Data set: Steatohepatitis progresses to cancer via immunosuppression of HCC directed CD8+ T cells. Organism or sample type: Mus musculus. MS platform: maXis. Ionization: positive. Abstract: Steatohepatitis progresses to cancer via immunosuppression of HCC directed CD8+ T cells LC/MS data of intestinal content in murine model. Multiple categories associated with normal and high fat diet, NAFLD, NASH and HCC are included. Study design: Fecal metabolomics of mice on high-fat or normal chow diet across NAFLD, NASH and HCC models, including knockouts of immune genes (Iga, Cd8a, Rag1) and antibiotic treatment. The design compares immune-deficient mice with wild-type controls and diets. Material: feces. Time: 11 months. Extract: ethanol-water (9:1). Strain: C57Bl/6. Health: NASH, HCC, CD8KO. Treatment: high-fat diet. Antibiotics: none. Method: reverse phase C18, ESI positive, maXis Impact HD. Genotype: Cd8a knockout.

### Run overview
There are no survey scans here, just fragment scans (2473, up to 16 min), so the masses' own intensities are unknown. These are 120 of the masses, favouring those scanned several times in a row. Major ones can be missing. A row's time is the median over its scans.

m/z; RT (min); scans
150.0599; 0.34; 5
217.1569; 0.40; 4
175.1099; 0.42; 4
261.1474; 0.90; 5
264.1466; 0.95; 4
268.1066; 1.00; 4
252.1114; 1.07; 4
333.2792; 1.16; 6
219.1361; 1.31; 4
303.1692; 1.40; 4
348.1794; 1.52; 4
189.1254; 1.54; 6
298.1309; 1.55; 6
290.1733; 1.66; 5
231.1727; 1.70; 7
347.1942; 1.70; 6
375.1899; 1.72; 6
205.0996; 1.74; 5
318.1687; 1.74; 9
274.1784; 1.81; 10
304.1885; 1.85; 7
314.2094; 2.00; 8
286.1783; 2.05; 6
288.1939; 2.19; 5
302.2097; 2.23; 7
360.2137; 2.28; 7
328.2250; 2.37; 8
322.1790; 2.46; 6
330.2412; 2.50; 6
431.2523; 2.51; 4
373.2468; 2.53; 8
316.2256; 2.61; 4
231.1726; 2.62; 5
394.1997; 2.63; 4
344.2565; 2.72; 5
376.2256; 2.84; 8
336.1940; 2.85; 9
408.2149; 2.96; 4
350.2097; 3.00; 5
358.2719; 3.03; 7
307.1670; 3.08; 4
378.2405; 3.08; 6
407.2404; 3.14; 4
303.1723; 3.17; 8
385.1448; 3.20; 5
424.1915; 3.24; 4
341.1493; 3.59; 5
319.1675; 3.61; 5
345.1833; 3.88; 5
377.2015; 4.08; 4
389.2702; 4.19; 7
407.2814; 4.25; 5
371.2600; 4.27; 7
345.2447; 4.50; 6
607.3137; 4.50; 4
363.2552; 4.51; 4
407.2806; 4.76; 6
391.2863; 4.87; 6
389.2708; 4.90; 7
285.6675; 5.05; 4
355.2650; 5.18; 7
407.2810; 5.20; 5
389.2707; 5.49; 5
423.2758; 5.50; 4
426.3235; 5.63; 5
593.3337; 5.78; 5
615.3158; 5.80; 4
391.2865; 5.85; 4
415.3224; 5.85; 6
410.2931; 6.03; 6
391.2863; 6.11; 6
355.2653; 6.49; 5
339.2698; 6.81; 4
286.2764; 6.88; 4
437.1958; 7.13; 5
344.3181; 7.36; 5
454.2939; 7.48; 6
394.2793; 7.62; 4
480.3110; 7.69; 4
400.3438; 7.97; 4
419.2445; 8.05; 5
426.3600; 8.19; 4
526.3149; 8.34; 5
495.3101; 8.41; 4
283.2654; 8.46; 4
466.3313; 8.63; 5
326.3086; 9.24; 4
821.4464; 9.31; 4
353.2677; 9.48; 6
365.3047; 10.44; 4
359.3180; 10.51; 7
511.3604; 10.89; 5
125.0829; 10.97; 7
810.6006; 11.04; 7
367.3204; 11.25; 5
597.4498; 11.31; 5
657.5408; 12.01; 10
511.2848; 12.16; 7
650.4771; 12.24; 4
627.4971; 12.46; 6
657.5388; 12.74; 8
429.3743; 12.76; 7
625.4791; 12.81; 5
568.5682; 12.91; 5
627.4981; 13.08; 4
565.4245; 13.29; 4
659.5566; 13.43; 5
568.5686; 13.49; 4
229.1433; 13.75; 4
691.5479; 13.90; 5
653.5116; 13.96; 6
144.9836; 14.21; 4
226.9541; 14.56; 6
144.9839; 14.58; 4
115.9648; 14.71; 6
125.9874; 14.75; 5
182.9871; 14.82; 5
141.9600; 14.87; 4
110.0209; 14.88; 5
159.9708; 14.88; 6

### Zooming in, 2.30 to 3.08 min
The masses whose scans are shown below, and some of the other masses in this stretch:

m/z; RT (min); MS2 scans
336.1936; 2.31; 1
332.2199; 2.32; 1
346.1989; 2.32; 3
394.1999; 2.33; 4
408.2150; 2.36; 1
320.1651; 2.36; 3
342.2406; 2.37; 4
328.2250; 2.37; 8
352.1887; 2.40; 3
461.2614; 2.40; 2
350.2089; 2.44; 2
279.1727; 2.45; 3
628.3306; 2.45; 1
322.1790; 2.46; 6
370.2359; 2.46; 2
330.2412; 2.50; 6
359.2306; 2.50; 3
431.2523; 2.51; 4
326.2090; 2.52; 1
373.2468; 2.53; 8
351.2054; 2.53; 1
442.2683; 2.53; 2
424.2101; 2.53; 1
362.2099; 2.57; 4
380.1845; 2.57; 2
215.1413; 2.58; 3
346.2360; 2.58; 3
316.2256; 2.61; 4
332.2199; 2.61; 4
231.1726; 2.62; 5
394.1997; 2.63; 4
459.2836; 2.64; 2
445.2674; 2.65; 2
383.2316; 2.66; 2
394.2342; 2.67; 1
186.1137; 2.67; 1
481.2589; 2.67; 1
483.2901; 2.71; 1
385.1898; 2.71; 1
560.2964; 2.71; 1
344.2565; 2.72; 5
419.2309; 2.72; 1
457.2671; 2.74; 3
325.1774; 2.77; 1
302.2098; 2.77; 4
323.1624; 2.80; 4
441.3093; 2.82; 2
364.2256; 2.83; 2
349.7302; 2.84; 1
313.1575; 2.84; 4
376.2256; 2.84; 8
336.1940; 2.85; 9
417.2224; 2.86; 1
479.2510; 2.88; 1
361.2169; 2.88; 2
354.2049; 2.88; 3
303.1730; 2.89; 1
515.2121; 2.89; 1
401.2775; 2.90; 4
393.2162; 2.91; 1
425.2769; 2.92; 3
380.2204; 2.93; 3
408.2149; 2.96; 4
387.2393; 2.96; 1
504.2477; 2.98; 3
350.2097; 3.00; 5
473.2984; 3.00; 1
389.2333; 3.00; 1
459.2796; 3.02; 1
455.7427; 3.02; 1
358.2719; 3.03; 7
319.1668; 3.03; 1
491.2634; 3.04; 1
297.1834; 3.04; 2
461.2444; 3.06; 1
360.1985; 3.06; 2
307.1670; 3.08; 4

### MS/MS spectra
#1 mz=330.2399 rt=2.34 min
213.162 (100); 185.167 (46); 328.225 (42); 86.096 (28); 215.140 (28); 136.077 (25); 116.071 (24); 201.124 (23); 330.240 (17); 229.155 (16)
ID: Tentatively Ile-Val-Val, CCC(C)C(N)C(=O)NC(C(=O)NC(C(=O)O)C(C)C)C(C)C or a related isomer (C16H31N3O4, [M+H]+). (p = 0.51).
Fragment ions: m/z 330.240 C16H32N3O4+ precursor; m/z 229.155 C11H21N2O3+; m/z 215.140 C10H19N2O3+; m/z 213.162 C11H21N2O2+; m/z 201.124 C9H17N2O3+; m/z 136.077 C8H10NO+; m/z 116.071 C5H10NO2+; m/z 86.096 C5H12N+
Candidates for C16H31N3O4 [M+H]+, with the chance of each: Ile-Val-Val, CCC(C)C(N)C(=O)NC(C(=O)NC(C(=O)O)C(C)C)C(C)C: 0.08; Leu-Val-Val, CC(C)CC(N)C(=O)NC(C(=O)NC(C(=O)O)C(C)C)C(C)C: 0.06; none of these: 0.86

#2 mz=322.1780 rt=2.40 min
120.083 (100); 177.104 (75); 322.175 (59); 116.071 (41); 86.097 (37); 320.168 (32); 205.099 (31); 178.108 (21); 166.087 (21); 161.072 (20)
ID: Tentative composition C16H24N3O4+.

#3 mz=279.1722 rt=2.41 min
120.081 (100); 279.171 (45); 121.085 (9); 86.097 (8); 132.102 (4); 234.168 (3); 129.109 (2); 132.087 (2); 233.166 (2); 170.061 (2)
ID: [M+H]+ of H-Phe-Leu-OH (C15H22N2O3); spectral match. CC(C)CC(NC(=O)C(N)Cc1ccccc1)C(=O)O Alternative with the same formula: Phenylalanylisoleucine (CCC(C)C(NC(=O)C(N)Cc1ccccc1)C(=O)O). Class: Organic acids and derivatives / Carboxylic acids and derivatives.
Fragment ions: m/z 279.171 C15H23N2O3+ precursor; m/z 233.166 C14H21N2O+ (CH2O2 lost); m/z 132.102 C6H14NO2+; m/z 120.081 C8H10N+; m/z 86.097 C5H12N+

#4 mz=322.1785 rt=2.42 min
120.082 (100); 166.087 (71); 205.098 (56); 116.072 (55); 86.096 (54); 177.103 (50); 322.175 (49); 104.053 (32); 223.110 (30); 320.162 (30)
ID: Likely formula C16H23N3O4 ([M+H]+, ion C16H24N3O4+). A better scan would help confirm this. (p = 0.75).
Fragment ions: m/z 322.175 C16H24N3O4+ precursor; m/z 205.098 C11H13N2O2+; m/z 177.103 C10H13N2O+; m/z 166.087 C9H12NO2+; m/z 120.082 C8H10N+; m/z 116.072 C5H10NO2+; m/z 86.096 C5H12N+

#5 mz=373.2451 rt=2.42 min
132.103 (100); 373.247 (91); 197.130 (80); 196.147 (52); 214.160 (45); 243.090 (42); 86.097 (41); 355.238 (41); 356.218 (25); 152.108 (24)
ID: Tentative composition C17H33N4O5+. A better scan would help confirm this. (p = 0.80).
Fragment ions: m/z 373.247 C17H33N4O5+ precursor; m/z 356.218 C17H30N3O5+ (NH3 lost); m/z 355.238 C17H31N4O4+ (H2O lost); m/z 214.160 C15H20N+; m/z 152.108 C9H14NO+; m/z 132.103 C6H14NO2+; m/z 86.097 C5H12N+
Candidates for C17H32N4O5 [M+H]+, with the chance of each: Leu-Gln-Leu, CC(C)CC(N)C(=O)NC(CCC(N)=O)C(=O)NC(CC(C)C)C(=O)O: 0.04; Gln-Ile-Ile, CCC(C)C(NC(=O)C(NC(=O)C(N)CCC(N)=O)C(C)CC)C(=O)O: 0.03; Gln-Ile-Leu, CCC(C)C(NC(=O)C(N)CCC(N)=O)C(=O)NC(CC(C)C)C(=O)O: 0.03; none of these: 0.90

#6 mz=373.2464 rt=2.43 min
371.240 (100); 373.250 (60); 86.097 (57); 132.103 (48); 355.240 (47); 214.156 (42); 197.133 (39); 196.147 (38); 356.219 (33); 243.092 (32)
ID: Neutral losses: NH3 to 356.219. By mass alone: 86.097 C5H12N+. Commonly read as 86.097 (leucine or isoleucine immonium), though other structures fit.

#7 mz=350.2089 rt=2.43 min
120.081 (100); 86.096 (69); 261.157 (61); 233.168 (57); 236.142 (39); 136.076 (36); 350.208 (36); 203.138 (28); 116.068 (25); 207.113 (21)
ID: Likely formula C18H27N3O4 ([M+H]+, ion C18H28N3O4+). (p = 0.87). Class: Polypeptides. A better scan would help confirm this.
Fragment ions: m/z 350.208 C18H28N3O4+ precursor; m/z 261.157 C15H21N2O2+ (C3H7NO2 lost); m/z 207.113 C11H15N2O2+; m/z 203.138 C9H19N2O3+; m/z 136.076 C8H10NO+; m/z 120.081 C8H10N+; m/z 86.096 C5H12N+
Candidates for C18H27N3O4 [M+H]+, with the chance of each: Phe-Ile-Ala, CCC(C)C(NC(=O)C(N)Cc1ccccc1)C(=O)NC(C)C(=O)O: 0.05; Leu-Phe-Ala, CC(C)CC(N)C(=O)NC(Cc1ccccc1)C(=O)NC(C)C(=O)O: 0.05; Ile-Phe-Ala, CCC(C)C(N)C(=O)NC(Cc1ccccc1)C(=O)NC(C)C(=O)O: 0.03; none of these: 0.87

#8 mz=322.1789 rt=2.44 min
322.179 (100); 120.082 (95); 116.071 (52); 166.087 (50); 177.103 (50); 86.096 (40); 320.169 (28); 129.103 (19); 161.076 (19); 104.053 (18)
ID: Likely formula C16H23N3O4 ([M+H]+, ion C16H24N3O4+). A better scan would help confirm this. (p = 0.76).
Fragment ions: m/z 322.179 C16H24N3O4+ precursor; m/z 177.103 C10H13N2O+; m/z 166.087 C9H12NO2+; m/z 129.103 C6H13N2O+; m/z 120.082 C8H10N+; m/z 116.071 C5H10NO2+; m/z 86.096 C5H12N+

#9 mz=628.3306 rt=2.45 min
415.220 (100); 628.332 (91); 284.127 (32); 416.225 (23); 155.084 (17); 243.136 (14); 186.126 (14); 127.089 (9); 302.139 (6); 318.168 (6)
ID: Likely formula C27H45N7O10 ([M+H]+, ion C27H46N7O10+). (p = 0.98).
Fragment ions: m/z 628.332 C27H46N7O10+ precursor; m/z 186.126 C13H16N+; m/z 155.084 C12H11+
Candidates for C27H45N7O10 [M+H]+, with the chance of each: CCC(C)C(NC(=O)C(CCC(=O)O)NC(=O)CNC(=O)C1CCCN1C(=O)C(NC(=O)C(N)CC(N)=O)C(C)C)C(=O)O (in silico): 0.08; CC(C)CC(NC(=O)C(CCC(=O)O)NC(=O)CNC(=O)C1CCCN1C(=O)C(NC(=O)C(N)CC(N)=O)C(C)C)C(=O)O (in silico): 0.03; none of these: 0.89

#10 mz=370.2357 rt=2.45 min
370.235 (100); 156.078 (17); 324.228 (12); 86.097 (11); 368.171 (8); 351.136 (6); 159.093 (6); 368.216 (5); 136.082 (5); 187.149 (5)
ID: Tentative composition C18H32N3O5+. A better scan would help confirm this. (p = 0.74).
Fragment ions: m/z 370.235 C18H32N3O5+ precursor; m/z 324.228 C17H30N3O3+ (CH2O2 lost); m/z 187.149 C14H19+; m/z 159.093 C10H11N2+; m/z 86.097 C5H12N+

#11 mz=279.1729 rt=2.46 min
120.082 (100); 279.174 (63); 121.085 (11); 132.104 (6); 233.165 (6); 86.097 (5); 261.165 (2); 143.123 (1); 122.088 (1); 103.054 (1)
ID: C15H22N2O3, seen as [M+H]+. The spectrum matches Phenylalanylisoleucine, NC(Cc1ccccc1)C(=O)NC(C(=O)O)C(C)CC (MSI level 2). The isomer H-Phe-Leu-OH (CC(C)CC(NC(=O)C(N)Cc1ccccc1)C(=O)O) fits about as well. Compound class: Organic acids and derivatives > Carboxylic acids and derivatives.
Fragment ions: m/z 233.165 C14H21N2O+ (CH2O2 lost); m/z 120.082 C8H10N+; m/z 103.054 C8H7+; m/z 86.097 C5H12N+

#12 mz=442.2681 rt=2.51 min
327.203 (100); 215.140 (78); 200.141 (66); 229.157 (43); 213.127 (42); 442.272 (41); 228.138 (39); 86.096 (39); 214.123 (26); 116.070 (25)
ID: Likely formula C20H35N5O6 ([M+H]+, ion C20H36N5O6+). A better scan would help confirm this. (p = 0.75).
Fragment ions: m/z 327.203 C15H27N4O4+; m/z 228.138 C15H18NO+; m/z 215.140 C10H19N2O3+; m/z 214.123 C14H16NO+; m/z 213.127 C15H17O+; m/z 116.070 C5H10NO2+; m/z 86.096 C5H12N+
Candidates for C20H35N5O6 [M+H]+, with the chance of each: CCC(C)C(NC(=O)C1CCCN1C(=O)C(NC(=O)C(N)CC(N)=O)C(C)C)C(=O)O (in silico): 0.08; CC(C)CC(NC(=O)C1CCCN1C(=O)C(NC(=O)C(N)CC(N)=O)C(C)C)C(=O)O (in silico): 0.05; none of these: 0.87

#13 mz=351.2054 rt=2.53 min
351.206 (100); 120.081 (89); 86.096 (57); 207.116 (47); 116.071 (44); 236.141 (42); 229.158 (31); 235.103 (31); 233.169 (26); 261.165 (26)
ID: Likely formula C17H26N4O4 ([M+H]+, ion C17H27N4O4+). (p = 0.82). Class: Carboxylic acids and derivatives. A better scan would help confirm this.
Fragment ions: m/z 351.206 C17H27N4O4+ precursor; m/z 120.081 C8H10N+; m/z 116.071 C5H10NO2+; m/z 86.096 C5H12N+

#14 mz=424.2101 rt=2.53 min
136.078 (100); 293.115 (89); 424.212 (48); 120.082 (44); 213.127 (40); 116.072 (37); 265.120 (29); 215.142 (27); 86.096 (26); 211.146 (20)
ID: Tentative composition C20H30N3O7+. The call may need more than this one scan. (p = 0.66).
Fragment ions: m/z 424.212 C20H30N3O7+ precursor; m/z 215.142 C15H19O+; m/z 213.127 C15H17O+; m/z 120.082 C8H10N+; m/z 116.072 C5H10NO2+; m/z 86.096 C5H12N+

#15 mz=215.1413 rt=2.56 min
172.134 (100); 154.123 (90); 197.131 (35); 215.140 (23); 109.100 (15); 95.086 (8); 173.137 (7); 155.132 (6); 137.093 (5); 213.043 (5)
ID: Likely formula C10H18N2O3 ([M+H]+, ion C10H19N2O3+). (p = 0.96).
Fragment ions: m/z 215.140 C10H19N2O3+ precursor; m/z 172.134 C9H18NO2+ (HNCO lost); m/z 154.123 C9H16NO+ (CH3NO2 lost); m/z 137.093 C4H13N2O3+ (C6H6 lost); m/z 109.100 C8H13+; m/z 95.086 C7H11+
Candidates for C10H18N2O3 [M+H]+, with the chance of each: Dethiobiotin, CC1NC(=O)NC1CCCCCC(=O)O: 0.38; 2-[1-[(carbamoylamino)methyl]cyclohexyl]acetic acid, NC(=O)NCC1(CC(=O)O)CCCCC1: 0.16; none of these: 0.46

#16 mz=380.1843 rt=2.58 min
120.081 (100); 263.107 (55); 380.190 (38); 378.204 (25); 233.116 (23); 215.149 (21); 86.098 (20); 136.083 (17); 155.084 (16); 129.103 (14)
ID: Tentative composition C18H26N3O6+. The call may need more than this one scan. (p = 0.59).
Fragment ions: m/z 155.084 C12H11+; m/z 129.103 C6H13N2O+; m/z 120.081 C8H10N+; m/z 86.098 C5H12N+
Candidates for C18H25N3O6 [M+H]+, with the chance of each: Phe-Asp-Val, CC(C)C(NC(=O)C(CC(=O)O)NC(=O)C(N)Cc1ccccc1)C(=O)O: 0.08; Val-Asp-Phe, CC(C)C(N)C(=O)NC(CC(=O)O)C(=O)NC(Cc1ccccc1)C(=O)O: 0.04; none of these: 0.88

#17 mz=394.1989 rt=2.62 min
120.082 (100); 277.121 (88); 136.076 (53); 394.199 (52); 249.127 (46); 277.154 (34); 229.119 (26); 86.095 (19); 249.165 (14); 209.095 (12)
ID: Likely formula C19H27N3O6 ([M+H]+, ion C19H28N3O6+). (p = 0.93).
Fragment ions: m/z 394.199 C19H28N3O6+ precursor; m/z 277.154 C15H21N2O3+; m/z 249.127 C18H17O+; m/z 229.119 C10H17N2O4+; m/z 209.095 C15H13O+; m/z 136.076 C8H10NO+; m/z 120.082 C8H10N+; m/z 86.095 C5H12N+

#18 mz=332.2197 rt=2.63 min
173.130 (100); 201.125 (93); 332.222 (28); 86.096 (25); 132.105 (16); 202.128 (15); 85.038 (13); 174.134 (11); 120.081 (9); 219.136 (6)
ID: Likely formula C15H29N3O5 ([M+H]+, ion C15H30N3O5+). (p = 0.97). Class: Carboxylic acids and derivatives.
Fragment ions: m/z 201.125 C9H17N2O3+; m/z 173.130 C8H17N2O2+; m/z 120.081 C8H10N+; m/z 86.096 C5H12N+; m/z 85.038 C3H5N2O+
Candidates for C15H29N3O5 [M+H]+, with the chance of each: Ser-Leu-Leu, CC(C)CC(NC(=O)C(CC(C)C)NC(=O)C(N)CO)C(=O)O: 0.23; Ser-Leu-Ile, CCC(C)C(NC(=O)C(CC(C)C)NC(=O)C(N)CO)C(=O)O: 0.09; Ser-Ile-Leu, CCC(C)C(NC(=O)C(N)CO)C(=O)NC(CC(C)C)C(=O)O: 0.07; Ser-Ile-Ile, CCC(C)C(NC(=O)C(NC(=O)C(N)CO)C(C)CC)C(=O)O: 0.05; none of these: 0.56

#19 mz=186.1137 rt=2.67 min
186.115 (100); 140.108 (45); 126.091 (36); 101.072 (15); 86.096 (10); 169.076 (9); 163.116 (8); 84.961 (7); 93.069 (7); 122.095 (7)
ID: Neutral losses: CH2O2 to 140.108. By mass alone: 86.096 C5H12N+. Commonly read as 86.096 (leucine or isoleucine immonium), though other structures fit.

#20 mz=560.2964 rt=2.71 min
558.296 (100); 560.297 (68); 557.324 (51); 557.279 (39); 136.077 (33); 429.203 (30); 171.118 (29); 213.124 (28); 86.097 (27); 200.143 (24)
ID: By mass alone: 86.097 C5H12N+. Commonly read as 86.097 (leucine or isoleucine immonium), though other structures fit.

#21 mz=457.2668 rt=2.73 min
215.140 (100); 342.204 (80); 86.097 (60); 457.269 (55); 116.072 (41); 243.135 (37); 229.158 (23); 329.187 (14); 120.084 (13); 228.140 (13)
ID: Likely formula C21H36N4O7 ([M+H]+, ion C21H37N4O7+). (p = 0.90). Class: Carboxylic acids and derivatives.
Fragment ions: m/z 457.269 C21H37N4O7+ precursor; m/z 342.204 C16H28N3O5+; m/z 329.187 C19H25N2O3+; m/z 243.135 C11H19N2O4+; m/z 229.158 C16H21O+; m/z 228.140 C15H18NO+; m/z 215.140 C10H19N2O3+; m/z 86.097 C5H12N+
Candidates for C21H36N4O7 [M+H]+, with the chance of each: CC(C)CC(NC(=O)C(N)CCC(=O)O)C(=O)NC(C(=O)N1CCCC1C(=O)O)C(C)C (in silico): 0.07; CCC(C)C(NC(=O)C(N)CCC(=O)O)C(=O)NC(C(=O)N1CCCC1C(=O)O)C(C)C (in silico): 0.06; none of these: 0.87

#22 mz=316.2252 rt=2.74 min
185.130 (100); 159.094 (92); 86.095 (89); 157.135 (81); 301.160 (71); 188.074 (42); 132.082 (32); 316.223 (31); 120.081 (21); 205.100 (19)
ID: Likely formula C15H29N3O4 ([M+H]+, ion C15H30N3O4+). A better scan would help confirm this. (p = 0.70).
Fragment ions: m/z 316.223 C15H30N3O4+ precursor; m/z 185.130 C14H17+; m/z 157.135 C8H17N2O+; m/z 132.082 C9H10N+; m/z 120.081 C8H10N+; m/z 86.095 C5H12N+
Candidates for C15H29N3O4 [M+H]+, with the chance of each: Leu-Ala-Leu, CC(C)CC(N)C(=O)NC(C)C(=O)NC(CC(C)C)C(=O)O: 0.10; Ala-Ile-Ile, CCC(C)C(NC(=O)C(NC(=O)C(C)N)C(C)CC)C(=O)O: 0.05; Ala-Leu-Leu, CC(C)CC(NC(=O)C(CC(C)C)NC(=O)C(C)N)C(=O)O: 0.04; Ile-Ala-Ile, CCC(C)C(N)C(=O)NC(C)C(=O)NC(C(=O)O)C(C)CC: 0.04; Ala-Ile-Leu, CCC(C)C(NC(=O)C(C)N)C(=O)NC(CC(C)C)C(=O)O: 0.04; none of these: 0.73

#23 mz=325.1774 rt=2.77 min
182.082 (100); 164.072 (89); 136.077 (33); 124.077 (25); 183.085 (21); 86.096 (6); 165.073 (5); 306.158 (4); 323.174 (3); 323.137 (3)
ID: Tentative composition C16H25N2O5+. This ion alone may not settle the call. (p = 0.51).
Fragment ions: m/z 182.082 C9H12NO3+; m/z 164.072 C9H10NO2+; m/z 136.077 C8H10NO+; m/z 124.077 C7H10NO+; m/z 86.096 C5H12N+

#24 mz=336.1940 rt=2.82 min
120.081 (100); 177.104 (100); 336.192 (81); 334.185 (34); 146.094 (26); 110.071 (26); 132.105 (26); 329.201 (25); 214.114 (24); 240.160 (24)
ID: Tentatively Gly-Leu-Phe, CC(C)CC(NC(=O)CN)C(=O)NC(Cc1ccccc1)C(=O)O or a related isomer (C17H25N3O4, [M+H]+). A better scan would help confirm this. (p = 0.51).
Fragment ions: m/z 336.192 C17H26N3O4+ precursor; m/z 240.160 C13H22NO3+ (C4H4N2O lost); m/z 177.104 C10H13N2O+; m/z 120.081 C8H10N+; m/z 110.071 C5H8N3+

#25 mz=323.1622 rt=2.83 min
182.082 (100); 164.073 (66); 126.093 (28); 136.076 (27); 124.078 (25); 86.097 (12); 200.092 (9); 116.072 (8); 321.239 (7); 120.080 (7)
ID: Tentative composition C16H23N2O5+. A better scan would help confirm this. (p = 0.86).
Fragment ions: m/z 200.092 C9H14NO4+; m/z 182.082 C9H12NO3+; m/z 136.076 C8H10NO+; m/z 126.093 C7H12NO+; m/z 120.080 C8H10N+; m/z 116.072 C5H10NO2+; m/z 86.097 C5H12N+

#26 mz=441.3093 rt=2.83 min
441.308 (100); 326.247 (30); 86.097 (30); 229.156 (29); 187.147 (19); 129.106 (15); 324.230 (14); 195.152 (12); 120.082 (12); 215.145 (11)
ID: Likely formula C22H40N4O5 ([M+H]+, ion C22H41N4O5+). (p = 0.89).
Fragment ions: m/z 441.308 C22H41N4O5+ precursor; m/z 324.230 C17H30N3O3+; m/z 215.145 C15H19O+; m/z 187.147 C14H19+; m/z 120.082 C8H10N+; m/z 86.097 C5H12N+

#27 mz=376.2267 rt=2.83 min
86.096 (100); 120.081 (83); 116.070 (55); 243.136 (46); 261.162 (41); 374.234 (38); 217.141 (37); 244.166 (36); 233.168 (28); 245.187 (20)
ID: Likely formula C20H29N3O4 ([M+H]+, ion C20H30N3O4+). (p = 0.71).
Fragment ions: m/z 261.162 C15H21N2O2+; m/z 245.187 C12H25N2O3+; m/z 244.166 C11H22N3O3+; m/z 120.081 C8H10N+; m/z 116.070 C5H10NO2+; m/z 86.096 C5H12N+
Candidates for C20H29N3O4 [M+H]+, with the chance of each: Leu-Phe-Pro, CC(C)CC(N)C(=O)NC(Cc1ccccc1)C(=O)N1CCCC1C(=O)O: 0.06; Ile-Phe-Pro, CCC(C)C(N)C(=O)NC(Cc1ccccc1)C(=O)N1CCCC1C(=O)O: 0.05; none of these: 0.89

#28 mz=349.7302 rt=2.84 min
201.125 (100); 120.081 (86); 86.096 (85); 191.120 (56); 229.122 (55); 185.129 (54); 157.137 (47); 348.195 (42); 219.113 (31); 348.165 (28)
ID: By mass alone: 120.081 C8H10N+, 86.096 C5H12N+. Commonly read as 120.081 (phenylalanine immonium), 86.096 (leucine or isoleucine immonium), though other structures fit.

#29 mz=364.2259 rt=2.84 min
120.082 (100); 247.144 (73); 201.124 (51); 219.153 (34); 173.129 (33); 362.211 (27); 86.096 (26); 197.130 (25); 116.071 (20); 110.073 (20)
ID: Tentatively Phe-Val-Val, CC(C)C(NC(=O)C(NC(=O)C(N)Cc1ccccc1)C(C)C)C(=O)O or a related isomer (C19H29N3O4, [M+H]+). A better scan would help confirm this. (p = 0.51).
Fragment ions: m/z 247.144 C14H19N2O2+; m/z 201.124 C9H17N2O3+; m/z 197.130 C10H17N2O2+; m/z 173.129 C8H17N2O2+; m/z 120.082 C8H10N+; m/z 116.071 C5H10NO2+; m/z 86.096 C5H12N+
Candidates for C19H29N3O4 [M+H]+, with the chance of each: Phe-Val-Val, CC(C)C(NC(=O)C(NC(=O)C(N)Cc1ccccc1)C(C)C)C(=O)O: 0.22; none of these: 0.78

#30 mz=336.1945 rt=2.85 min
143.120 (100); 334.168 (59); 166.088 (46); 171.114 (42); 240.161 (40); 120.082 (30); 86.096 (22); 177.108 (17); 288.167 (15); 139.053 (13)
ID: Ion formula C17H26N3O4+; adduct and structure open. A better scan would help confirm this. Some main peaks are unassigned, so the spectrum may be mixed.

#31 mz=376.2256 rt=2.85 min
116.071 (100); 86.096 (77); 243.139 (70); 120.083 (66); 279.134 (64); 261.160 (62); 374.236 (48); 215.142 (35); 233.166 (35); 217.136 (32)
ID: Tentatively Leu-Phe-Pro, CC(C)CC(N)C(=O)NC(Cc1ccccc1)C(=O)N1CCCC1C(=O)O or a related isomer (C20H29N3O4, [M+H]+). A better scan would help confirm this. (p = 0.50).
Fragment ions: m/z 279.134 C14H19N2O4+ (C6H11N lost); m/z 261.160 C15H21N2O2+; m/z 243.139 C16H19O2+; m/z 233.166 C14H21N2O+; m/z 215.142 C15H19O+; m/z 116.071 C5H10NO2+; m/z 86.096 C5H12N+

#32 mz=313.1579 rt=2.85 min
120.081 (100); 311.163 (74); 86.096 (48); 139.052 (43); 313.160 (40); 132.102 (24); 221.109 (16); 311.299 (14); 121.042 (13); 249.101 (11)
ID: Tentatively Phe-Phe, NC(Cc1ccccc1)C(=O)NC(Cc1ccccc1)C(=O)O or a related isomer (C18H20N2O3, [M+H]+). A better scan would help confirm this. (p = 0.52).
Fragment ions: m/z 249.101 C16H13N2O+; m/z 221.109 C15H13N2+ (C3H8O3 lost); m/z 132.102 C6H14NO2+; m/z 120.081 C8H10N+; m/z 86.096 C5H12N+

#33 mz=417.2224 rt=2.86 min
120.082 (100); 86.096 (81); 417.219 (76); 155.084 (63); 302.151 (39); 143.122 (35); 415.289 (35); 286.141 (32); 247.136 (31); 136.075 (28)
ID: By mass alone: 86.096 C5H12N+. Commonly read as 86.096 (leucine or isoleucine immonium), though other structures fit.

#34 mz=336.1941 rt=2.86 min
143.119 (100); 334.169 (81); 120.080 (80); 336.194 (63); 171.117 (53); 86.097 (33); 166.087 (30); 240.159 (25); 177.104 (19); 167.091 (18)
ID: Likely formula C17H25N3O4 ([M+H]+, ion C17H26N3O4+). (p = 0.90).
Fragment ions: m/z 336.194 C17H26N3O4+ precursor; m/z 240.159 C13H22NO3+ (C4H4N2O lost); m/z 177.104 C10H13N2O+; m/z 171.117 C13H15+; m/z 166.087 C9H12NO2+; m/z 143.119 C7H15N2O+; m/z 120.080 C8H10N+; m/z 86.097 C5H12N+

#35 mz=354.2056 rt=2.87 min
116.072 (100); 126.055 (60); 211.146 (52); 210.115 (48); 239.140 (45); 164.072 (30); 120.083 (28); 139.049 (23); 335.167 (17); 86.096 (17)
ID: Tentative composition C17H28N3O5+. A better scan would help confirm this. (p = 0.68).
Fragment ions: m/z 239.140 C12H19N2O3+; m/z 164.072 C9H10NO2+; m/z 139.049 C6H7N2O2+; m/z 126.055 C6H8NO2+; m/z 116.072 C5H10NO2+; m/z 86.096 C5H12N+

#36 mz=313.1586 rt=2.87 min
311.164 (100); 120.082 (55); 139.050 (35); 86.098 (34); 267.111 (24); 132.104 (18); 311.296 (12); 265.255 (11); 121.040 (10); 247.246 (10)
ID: By mass alone: 132.104 C6H14NO2+, 86.098 C5H12N+. Commonly read as 86.098 (leucine or isoleucine immonium), though other structures fit.

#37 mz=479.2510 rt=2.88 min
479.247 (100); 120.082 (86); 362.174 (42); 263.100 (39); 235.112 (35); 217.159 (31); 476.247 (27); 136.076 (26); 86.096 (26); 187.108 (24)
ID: Tentative composition C21H36N4NaO7+. This ion alone may not settle the call. (p = 0.69).
Fragment ions: m/z 479.247 C21H36N4NaO7+ precursor; m/z 362.174 C18H24N3O5+; m/z 217.159 C15H21O+; m/z 136.076 C8H10NO+; m/z 120.082 C8H10N+; m/z 86.096 C5H12N+

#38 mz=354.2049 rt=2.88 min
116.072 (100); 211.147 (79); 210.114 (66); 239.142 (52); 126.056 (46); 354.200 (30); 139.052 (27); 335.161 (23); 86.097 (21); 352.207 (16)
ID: Tentative composition C17H28N3O5+. A better scan would help confirm this. (p = 0.77).
Fragment ions: m/z 354.200 C17H28N3O5+ precursor; m/z 211.147 C16H19+; m/z 210.114 C11H16NO3+; m/z 126.056 C6H8NO2+; m/z 116.072 C5H10NO2+; m/z 86.097 C5H12N+

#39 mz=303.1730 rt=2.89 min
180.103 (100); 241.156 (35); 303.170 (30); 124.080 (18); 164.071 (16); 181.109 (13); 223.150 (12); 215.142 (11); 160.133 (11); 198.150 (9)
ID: Ranked ion formulas (unconfirmed): C14H27N2O3S+ 0.26.

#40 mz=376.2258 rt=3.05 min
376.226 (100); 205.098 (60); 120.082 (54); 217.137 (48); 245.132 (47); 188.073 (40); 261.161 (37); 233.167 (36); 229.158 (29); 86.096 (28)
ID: Likely formula C20H29N3O4 ([M+H]+, ion C20H30N3O4+). A better scan would help confirm this. (p = 0.71).
Fragment ions: m/z 376.226 C20H30N3O4+ precursor; m/z 261.161 C15H21N2O2+; m/z 245.132 C19H17+; m/z 233.167 C14H21N2O+; m/z 229.158 C16H21O+; m/z 205.098 C11H13N2O2+; m/z 120.082 C8H10N+; m/z 86.096 C5H12N+
Candidates for C20H29N3O4 [M+H]+, with the chance of each: Ile-Phe-Pro, CCC(C)C(N)C(=O)NC(Cc1ccccc1)C(=O)N1CCCC1C(=O)O: 0.10; Leu-Phe-Pro, CC(C)CC(N)C(=O)NC(Cc1ccccc1)C(=O)N1CCCC1C(=O)O: 0.10; Phe-Leu-Pro, CC(C)CC(NC(=O)C(N)Cc1ccccc1)C(=O)N1CCCC1C(=O)O: 0.07; Phe-Ile-Pro, CCC(C)C(NC(=O)C(N)Cc1ccccc1)C(=O)N1CCCC1C(=O)O: 0.06; Phe-Pro-Ile, CCC(C)C(NC(=O)C1CCCN1C(=O)C(N)Cc1ccccc1)C(=O)O: 0.05; none of these: 0.62

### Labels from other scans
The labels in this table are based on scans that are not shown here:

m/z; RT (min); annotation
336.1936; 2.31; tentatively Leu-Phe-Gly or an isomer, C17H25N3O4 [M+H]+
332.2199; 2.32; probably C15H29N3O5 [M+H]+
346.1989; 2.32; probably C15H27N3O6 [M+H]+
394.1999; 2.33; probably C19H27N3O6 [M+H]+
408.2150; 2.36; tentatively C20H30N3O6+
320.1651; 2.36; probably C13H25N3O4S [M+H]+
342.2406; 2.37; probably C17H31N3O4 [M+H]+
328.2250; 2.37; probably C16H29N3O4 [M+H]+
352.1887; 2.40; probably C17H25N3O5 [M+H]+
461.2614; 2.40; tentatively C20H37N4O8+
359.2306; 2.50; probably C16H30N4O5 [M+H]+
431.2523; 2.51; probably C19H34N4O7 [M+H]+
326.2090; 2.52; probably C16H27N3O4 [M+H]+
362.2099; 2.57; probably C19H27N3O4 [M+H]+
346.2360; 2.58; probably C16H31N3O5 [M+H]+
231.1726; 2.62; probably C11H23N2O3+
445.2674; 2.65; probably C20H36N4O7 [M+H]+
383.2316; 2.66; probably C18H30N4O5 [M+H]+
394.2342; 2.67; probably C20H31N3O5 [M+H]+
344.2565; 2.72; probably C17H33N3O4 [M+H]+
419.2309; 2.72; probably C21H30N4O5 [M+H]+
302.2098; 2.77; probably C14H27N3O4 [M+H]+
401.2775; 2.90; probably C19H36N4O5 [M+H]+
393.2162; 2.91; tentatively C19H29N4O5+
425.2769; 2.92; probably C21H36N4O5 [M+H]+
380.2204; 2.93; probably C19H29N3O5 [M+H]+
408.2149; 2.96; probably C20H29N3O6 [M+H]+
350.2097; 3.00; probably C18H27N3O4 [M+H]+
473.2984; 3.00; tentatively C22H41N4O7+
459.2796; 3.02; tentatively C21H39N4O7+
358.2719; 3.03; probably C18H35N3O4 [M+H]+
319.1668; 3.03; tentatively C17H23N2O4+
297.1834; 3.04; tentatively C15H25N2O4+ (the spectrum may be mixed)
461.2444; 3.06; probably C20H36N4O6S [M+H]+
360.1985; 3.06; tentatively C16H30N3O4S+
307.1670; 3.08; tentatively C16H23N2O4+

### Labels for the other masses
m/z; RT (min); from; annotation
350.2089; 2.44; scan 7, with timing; probably C18H27N3O4 [M+H]+, though it may just be [M+Na]+ of the molecule that gives 328.2250 (C16H29N3O4)
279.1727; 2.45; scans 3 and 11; putatively H-Phe-Leu-OH or an isomer, C15H22N2O3 [M+H]+
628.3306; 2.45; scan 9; probably C27H45N7O10 [M+H]+
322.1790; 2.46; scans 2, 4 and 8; probably C16H23N3O4 [M+H]+
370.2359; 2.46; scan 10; tentatively C18H32N3O5+
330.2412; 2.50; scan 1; tentatively Ile-Val-Val or an isomer, C16H31N3O4 [M+H]+
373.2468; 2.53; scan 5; tentatively C17H33N4O5+
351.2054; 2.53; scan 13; probably C17H26N4O4 [M+H]+
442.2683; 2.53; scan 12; probably C20H35N5O6 [M+H]+
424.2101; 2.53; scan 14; tentatively C20H30N3O7+
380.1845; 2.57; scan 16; tentatively C18H26N3O6+
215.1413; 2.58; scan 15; probably C10H18N2O3 [M+H]+
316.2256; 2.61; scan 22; probably C15H29N3O4 [M+H]+
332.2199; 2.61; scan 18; probably C15H29N3O5 [M+H]+
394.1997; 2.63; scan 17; probably C19H27N3O6 [M+H]+
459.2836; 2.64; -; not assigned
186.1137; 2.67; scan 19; not assigned
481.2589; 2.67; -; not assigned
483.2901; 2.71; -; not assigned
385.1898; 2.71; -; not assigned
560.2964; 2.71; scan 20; not assigned
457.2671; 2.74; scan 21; probably C21H36N4O7 [M+H]+
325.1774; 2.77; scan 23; tentatively C16H25N2O5+
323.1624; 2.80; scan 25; tentatively C16H23N2O5+
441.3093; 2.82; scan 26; probably C22H40N4O5 [M+H]+
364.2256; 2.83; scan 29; tentatively Phe-Val-Val or an isomer, C19H29N3O4 [M+H]+
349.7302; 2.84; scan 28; not assigned
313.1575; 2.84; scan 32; tentatively Phe-Phe or an isomer, C18H20N2O3 [M+H]+
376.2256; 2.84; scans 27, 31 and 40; tentatively Leu-Phe-Pro or an isomer, C20H29N3O4 [M+H]+
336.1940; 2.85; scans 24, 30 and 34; tentatively Gly-Leu-Phe or an isomer, C17H25N3O4 [M+H]+
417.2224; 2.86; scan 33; not assigned
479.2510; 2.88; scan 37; tentatively C21H36N4NaO7+
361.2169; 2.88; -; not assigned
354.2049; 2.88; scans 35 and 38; tentatively C17H28N3O5+
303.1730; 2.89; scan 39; not assigned
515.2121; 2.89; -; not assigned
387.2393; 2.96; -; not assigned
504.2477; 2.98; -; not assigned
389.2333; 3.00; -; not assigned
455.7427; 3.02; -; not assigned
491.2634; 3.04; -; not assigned